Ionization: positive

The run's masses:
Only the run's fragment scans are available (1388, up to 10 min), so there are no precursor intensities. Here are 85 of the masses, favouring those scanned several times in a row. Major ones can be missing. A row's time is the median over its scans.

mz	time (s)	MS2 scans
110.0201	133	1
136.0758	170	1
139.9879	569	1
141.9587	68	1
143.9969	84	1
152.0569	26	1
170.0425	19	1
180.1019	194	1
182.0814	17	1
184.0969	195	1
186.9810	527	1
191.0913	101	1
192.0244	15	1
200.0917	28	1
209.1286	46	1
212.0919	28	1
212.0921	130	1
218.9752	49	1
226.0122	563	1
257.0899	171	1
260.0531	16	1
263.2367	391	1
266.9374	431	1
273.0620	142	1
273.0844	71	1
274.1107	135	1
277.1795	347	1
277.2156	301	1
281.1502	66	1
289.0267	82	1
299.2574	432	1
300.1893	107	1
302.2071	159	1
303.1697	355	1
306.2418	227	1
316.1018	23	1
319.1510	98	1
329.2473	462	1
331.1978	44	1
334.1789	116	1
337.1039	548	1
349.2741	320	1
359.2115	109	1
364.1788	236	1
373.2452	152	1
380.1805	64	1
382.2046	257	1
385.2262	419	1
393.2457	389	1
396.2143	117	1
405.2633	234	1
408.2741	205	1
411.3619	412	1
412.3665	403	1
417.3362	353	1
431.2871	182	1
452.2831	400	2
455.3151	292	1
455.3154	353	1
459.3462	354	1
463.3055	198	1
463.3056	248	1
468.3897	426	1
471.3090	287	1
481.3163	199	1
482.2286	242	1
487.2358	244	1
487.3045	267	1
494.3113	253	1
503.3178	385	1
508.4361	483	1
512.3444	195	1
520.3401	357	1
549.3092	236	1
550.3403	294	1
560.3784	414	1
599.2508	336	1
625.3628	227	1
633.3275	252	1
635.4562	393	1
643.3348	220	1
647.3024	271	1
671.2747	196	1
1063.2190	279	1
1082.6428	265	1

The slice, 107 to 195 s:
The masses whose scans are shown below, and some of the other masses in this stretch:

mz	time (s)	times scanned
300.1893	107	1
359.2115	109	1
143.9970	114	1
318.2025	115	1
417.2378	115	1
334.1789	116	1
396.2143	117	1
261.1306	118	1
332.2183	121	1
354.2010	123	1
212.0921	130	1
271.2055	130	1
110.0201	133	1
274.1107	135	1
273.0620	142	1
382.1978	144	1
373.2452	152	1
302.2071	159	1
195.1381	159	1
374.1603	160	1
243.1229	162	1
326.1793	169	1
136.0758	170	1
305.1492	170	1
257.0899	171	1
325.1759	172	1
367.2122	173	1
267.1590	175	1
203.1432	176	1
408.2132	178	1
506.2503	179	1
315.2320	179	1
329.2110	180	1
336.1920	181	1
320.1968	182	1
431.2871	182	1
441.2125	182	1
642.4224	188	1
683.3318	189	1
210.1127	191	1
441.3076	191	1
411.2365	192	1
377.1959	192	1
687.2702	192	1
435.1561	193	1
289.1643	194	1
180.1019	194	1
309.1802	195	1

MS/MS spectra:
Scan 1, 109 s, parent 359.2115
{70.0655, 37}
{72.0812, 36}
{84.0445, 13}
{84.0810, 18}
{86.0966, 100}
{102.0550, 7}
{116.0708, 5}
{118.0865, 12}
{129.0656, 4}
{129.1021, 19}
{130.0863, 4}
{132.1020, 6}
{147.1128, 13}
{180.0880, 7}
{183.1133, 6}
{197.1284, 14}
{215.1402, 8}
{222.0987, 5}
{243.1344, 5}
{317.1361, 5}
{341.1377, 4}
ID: Fragments with one fitting formula: 86.0966 C5H12N+, 84.0810 C5H10N+, 84.0445 C4H6NO+, 72.0812 C4H10N+, 70.0655 C4H8N+. Often a marker: 86.0966 (leucine or isoleucine immonium), 84.0810 (lysine or pipecolate immonium), 70.0655 (proline immonium); isomers are possible. Ranked ion formulas (unconfirmed): C16H31N4O3S+, score 0.09. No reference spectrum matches.

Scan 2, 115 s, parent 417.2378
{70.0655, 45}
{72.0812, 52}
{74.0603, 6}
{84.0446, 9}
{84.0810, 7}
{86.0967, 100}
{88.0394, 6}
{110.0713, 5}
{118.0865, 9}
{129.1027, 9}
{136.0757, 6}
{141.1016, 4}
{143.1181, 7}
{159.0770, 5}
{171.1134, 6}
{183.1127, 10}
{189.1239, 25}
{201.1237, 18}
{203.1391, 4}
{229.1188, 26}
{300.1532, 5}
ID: Fragments with one fitting formula: 118.0865 C5H12NO2+, 86.0967 C5H12N+, 84.0446 C4H6NO+, 72.0812 C4H10N+, 70.0655 C4H8N+. Often a marker: 86.0967 (leucine or isoleucine immonium), 70.0655 (proline immonium); isomers are possible. Ranked ion formulas (unconfirmed): C23H33N2O5+, score 0.37. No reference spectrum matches.

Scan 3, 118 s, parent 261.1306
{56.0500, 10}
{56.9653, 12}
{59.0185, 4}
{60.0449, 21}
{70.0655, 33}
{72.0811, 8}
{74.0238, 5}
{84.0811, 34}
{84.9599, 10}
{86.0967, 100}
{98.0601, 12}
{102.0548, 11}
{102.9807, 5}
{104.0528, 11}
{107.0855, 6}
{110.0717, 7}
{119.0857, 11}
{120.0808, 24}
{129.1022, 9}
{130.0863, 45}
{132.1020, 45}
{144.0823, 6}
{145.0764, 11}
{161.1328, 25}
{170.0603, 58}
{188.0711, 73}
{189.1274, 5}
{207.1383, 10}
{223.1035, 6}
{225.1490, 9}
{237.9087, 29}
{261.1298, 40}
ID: Fragments with one fitting formula: 161.1328 C12H17+, 120.0808 C8H10N+, 86.0967 C5H12N+, 84.0811 C5H10N+, 70.0655 C4H8N+. Often a marker: 120.0808 (phenylalanine immonium), 86.0967 (leucine or isoleucine immonium), 84.0811 (lysine or pipecolate immonium); isomers are possible. Formula: undetermined. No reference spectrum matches.

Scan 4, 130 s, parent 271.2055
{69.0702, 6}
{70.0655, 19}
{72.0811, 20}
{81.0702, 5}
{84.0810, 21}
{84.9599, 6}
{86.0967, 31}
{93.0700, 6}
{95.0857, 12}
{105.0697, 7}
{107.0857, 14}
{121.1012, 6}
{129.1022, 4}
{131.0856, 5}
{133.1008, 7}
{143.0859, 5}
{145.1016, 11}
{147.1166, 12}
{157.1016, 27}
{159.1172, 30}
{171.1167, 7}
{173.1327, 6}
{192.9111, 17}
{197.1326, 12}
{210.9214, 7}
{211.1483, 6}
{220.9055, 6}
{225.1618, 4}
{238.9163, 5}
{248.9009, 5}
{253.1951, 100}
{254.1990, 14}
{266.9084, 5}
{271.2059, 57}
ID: Mass differences fit H2O to 253.1951. Fragments with one fitting formula: 159.1172 C12H15+, 157.1016 C12H13+, 107.0857 C8H11+, 95.0857 C7H11+, 70.0655 C4H8N+. Often a marker: 70.0655 (proline immonium); isomers are possible. Formula: undetermined. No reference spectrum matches.

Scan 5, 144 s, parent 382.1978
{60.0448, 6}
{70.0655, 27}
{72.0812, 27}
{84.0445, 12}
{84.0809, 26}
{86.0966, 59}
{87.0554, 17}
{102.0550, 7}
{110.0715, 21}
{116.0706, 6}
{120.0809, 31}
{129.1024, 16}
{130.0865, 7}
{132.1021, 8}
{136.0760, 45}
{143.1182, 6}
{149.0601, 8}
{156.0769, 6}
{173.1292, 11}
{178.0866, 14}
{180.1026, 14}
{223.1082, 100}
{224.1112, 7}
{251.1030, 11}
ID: Tentatively Ser-Tyr-Leu, CC(C)CC(NC(=O)C(Cc1ccc(O)cc1)NC(=O)C(N)CO)C(=O)O or a related isomer (C18H27N3O6, [M+H]+).

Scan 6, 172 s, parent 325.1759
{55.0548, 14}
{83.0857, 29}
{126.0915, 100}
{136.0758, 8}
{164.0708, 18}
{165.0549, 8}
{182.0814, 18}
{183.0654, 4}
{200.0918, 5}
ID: Tentative composition C16H25N2O5+.

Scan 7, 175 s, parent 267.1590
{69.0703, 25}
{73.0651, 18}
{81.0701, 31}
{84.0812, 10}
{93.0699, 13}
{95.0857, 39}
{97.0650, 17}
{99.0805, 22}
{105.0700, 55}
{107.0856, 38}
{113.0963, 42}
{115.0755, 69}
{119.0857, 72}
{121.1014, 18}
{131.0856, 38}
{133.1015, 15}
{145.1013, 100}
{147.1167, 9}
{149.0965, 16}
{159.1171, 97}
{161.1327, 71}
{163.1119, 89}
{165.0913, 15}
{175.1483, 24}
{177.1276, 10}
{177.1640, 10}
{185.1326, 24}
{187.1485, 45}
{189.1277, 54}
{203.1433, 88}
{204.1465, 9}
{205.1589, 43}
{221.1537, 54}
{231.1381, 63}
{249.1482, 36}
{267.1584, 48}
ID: Ion formula C15H23O4+; adduct and structure open.

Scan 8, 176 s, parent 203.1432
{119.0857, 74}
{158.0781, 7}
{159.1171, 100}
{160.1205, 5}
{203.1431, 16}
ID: Ion formula C14H19O+; adduct and structure open.

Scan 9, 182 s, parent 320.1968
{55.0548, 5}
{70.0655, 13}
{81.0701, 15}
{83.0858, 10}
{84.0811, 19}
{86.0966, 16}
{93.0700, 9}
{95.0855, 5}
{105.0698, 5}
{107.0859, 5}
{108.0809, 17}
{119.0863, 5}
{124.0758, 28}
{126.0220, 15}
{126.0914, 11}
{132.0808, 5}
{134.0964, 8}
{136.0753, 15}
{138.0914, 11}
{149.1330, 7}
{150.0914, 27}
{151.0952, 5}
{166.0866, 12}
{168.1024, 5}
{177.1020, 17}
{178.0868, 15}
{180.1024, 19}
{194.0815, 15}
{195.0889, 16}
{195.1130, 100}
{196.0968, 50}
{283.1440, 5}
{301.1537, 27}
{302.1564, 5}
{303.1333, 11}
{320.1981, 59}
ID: Fragments with one fitting formula: 108.0809 C7H10N+, 86.0966 C5H12N+, 84.0811 C5H10N+, 81.0701 C6H9+, 70.0655 C4H8N+. Often a marker: 86.0966 (leucine or isoleucine immonium), 84.0811 (lysine or pipecolate immonium); isomers are possible. Ranked ion formulas (unconfirmed): C17H26N3O3+, score 0.55. Top candidate: [M+H]+ of C17H25N3O3. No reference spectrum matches.

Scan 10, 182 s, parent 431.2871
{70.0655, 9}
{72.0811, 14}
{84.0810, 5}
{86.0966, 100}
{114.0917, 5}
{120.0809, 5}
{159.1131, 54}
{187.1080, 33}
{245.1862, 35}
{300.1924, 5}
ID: Likely formula C20H38N4O6 ([M+H]+, ion C20H39N4O6+). Likely class: Carboxylic acids and derivatives.

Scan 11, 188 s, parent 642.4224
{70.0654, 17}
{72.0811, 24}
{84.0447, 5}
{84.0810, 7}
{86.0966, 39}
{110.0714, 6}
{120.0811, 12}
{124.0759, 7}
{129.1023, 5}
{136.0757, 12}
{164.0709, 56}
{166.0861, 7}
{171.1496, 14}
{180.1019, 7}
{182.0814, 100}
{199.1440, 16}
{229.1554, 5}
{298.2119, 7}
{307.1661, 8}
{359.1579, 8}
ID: Likely formula C30H55N7O8 ([M+H]+, ion C30H56N7O8+). Likely class: Polypeptides.

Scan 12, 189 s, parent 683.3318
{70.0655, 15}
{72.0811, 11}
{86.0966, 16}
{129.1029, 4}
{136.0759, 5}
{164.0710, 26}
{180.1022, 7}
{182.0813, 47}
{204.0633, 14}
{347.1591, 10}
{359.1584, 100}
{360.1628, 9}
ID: Fragments with one fitting formula: 136.0759 C8H10NO+, 86.0966 C5H12N+, 72.0811 C4H10N+, 70.0655 C4H8N+. Often a marker: 86.0966 (leucine or isoleucine immonium); isomers are possible. Formula: undetermined. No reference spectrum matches.

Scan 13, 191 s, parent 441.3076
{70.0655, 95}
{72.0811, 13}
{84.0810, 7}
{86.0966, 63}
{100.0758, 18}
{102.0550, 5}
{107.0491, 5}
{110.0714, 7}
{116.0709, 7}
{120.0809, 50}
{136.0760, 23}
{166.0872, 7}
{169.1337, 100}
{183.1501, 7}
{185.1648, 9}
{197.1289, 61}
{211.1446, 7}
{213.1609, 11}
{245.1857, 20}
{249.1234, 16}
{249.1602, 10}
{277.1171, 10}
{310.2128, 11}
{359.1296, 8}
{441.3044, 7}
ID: Likely formula C22H40N4O5 ([M+H]+, ion C22H41N4O5+).

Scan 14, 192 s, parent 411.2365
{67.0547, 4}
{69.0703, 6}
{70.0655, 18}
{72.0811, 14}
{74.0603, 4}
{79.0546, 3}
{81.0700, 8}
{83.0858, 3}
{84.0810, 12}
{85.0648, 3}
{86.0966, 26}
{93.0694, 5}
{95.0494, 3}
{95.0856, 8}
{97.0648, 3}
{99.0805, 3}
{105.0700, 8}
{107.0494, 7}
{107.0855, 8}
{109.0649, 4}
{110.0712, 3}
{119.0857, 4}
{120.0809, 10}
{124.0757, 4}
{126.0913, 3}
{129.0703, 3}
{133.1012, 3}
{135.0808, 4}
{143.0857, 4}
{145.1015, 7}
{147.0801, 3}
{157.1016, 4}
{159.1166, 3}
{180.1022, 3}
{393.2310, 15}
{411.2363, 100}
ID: Fragments with one fitting formula: 120.0809 C8H10N+, 86.0966 C5H12N+, 84.0810 C5H10N+, 72.0811 C4H10N+, 70.0655 C4H8N+. Often a marker: 120.0809 (phenylalanine immonium), 86.0966 (leucine or isoleucine immonium), 84.0810 (lysine or pipecolate immonium); isomers are possible. Formula: undetermined. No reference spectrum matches.

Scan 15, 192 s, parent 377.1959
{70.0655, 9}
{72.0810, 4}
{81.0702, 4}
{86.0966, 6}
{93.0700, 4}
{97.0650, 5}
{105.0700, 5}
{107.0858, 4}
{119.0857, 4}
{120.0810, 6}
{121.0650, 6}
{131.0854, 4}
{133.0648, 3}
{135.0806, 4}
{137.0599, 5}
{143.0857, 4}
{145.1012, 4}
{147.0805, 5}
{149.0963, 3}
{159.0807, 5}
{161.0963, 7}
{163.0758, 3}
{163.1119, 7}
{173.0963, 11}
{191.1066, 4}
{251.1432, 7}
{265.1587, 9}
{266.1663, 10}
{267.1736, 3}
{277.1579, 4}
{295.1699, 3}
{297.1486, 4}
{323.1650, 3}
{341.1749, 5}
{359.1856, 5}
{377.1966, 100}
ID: Mass differences fit H2O to 359.1856, 2 H2O to 341.1749, 3 H2O to 323.1650. Fragments with one fitting formula: 120.0810 C8H10N+, 105.0700 C8H9+, 97.0650 C6H9O+, 86.0966 C5H12N+, 70.0655 C4H8N+. Often a marker: 120.0810 (phenylalanine immonium), 86.0966 (leucine or isoleucine immonium), 70.0655 (proline immonium); isomers are possible. Formula: undetermined. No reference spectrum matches.

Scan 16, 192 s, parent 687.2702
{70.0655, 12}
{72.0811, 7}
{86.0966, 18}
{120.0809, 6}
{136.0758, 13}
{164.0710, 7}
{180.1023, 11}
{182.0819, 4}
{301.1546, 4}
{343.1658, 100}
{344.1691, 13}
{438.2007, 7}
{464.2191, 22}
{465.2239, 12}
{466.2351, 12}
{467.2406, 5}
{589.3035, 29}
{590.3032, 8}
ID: Fragments with one fitting formula: 120.0809 C8H10N+, 86.0966 C5H12N+, 72.0811 C4H10N+, 70.0655 C4H8N+. Often a marker: 86.0966 (leucine or isoleucine immonium); isomers are possible. Formula: undetermined. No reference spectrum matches.

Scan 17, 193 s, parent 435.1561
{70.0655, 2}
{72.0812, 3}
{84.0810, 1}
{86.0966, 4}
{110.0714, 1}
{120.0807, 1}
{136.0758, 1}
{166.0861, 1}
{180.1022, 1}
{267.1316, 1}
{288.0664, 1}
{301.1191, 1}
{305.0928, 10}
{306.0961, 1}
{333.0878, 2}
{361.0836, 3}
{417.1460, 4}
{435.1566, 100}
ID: Mass differences fit H2O to 417.1460. Likely formula C19H28N2O6S ([M+Na]+, ion C19H28N2NaO6S+).
Chance of each structure for C19H28N2O6S [M+Na]+: CC(C)(CO)C(O)C(=O)NCCC(=O)NCCSC(=O)C(O)c1ccccc1 (in silico) 17%; CC(C)(CO)C(O)C(=O)NCCC(=O)NCCSC(=O)Cc1ccc(O)cc1 (in silico) 5%; other 78%

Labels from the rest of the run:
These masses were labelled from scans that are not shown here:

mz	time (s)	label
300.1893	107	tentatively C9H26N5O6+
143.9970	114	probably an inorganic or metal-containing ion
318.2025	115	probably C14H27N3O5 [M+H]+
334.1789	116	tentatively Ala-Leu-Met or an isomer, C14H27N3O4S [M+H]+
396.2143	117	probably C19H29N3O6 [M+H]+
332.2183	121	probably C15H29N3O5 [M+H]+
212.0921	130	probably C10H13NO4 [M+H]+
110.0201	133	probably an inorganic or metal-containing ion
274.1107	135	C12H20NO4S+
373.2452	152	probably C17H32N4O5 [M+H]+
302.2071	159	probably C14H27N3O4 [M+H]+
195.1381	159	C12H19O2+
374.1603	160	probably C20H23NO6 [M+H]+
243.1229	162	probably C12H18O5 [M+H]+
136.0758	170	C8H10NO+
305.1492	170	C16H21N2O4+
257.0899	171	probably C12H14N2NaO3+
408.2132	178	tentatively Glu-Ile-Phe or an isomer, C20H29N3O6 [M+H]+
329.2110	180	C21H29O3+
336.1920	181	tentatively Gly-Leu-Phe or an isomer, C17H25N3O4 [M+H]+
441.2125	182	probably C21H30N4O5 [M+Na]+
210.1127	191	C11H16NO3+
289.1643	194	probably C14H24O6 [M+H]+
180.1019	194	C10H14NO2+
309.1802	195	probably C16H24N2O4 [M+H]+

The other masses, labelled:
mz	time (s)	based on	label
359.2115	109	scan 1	unknown
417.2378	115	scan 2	unknown
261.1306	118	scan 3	unknown
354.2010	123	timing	probably [M+Na]+ of the molecule that gives 332.2183 (C15H29N3O5)
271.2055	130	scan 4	unknown
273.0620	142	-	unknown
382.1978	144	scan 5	tentatively Ser-Tyr-Leu or an isomer, C18H27N3O6 [M+H]+
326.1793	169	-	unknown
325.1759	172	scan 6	tentatively C16H25N2O5+
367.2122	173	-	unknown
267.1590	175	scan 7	C15H23O4+
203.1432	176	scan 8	C14H19O+
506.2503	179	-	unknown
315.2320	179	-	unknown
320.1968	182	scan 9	unknown
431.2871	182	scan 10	probably C20H38N4O6 [M+H]+
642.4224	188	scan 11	probably C30H55N7O8 [M+H]+
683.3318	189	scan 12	unknown
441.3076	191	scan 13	probably C22H40N4O5 [M+H]+
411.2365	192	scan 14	unknown
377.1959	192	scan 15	unknown
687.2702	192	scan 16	unknown
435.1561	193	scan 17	probably C19H28N2O6S [M+Na]+

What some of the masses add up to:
- At 121 s, 2 masses probably come from one molecule, C15H29N3O5: 332.2183 [M+H]+ and 354.2010 [M+Na]+.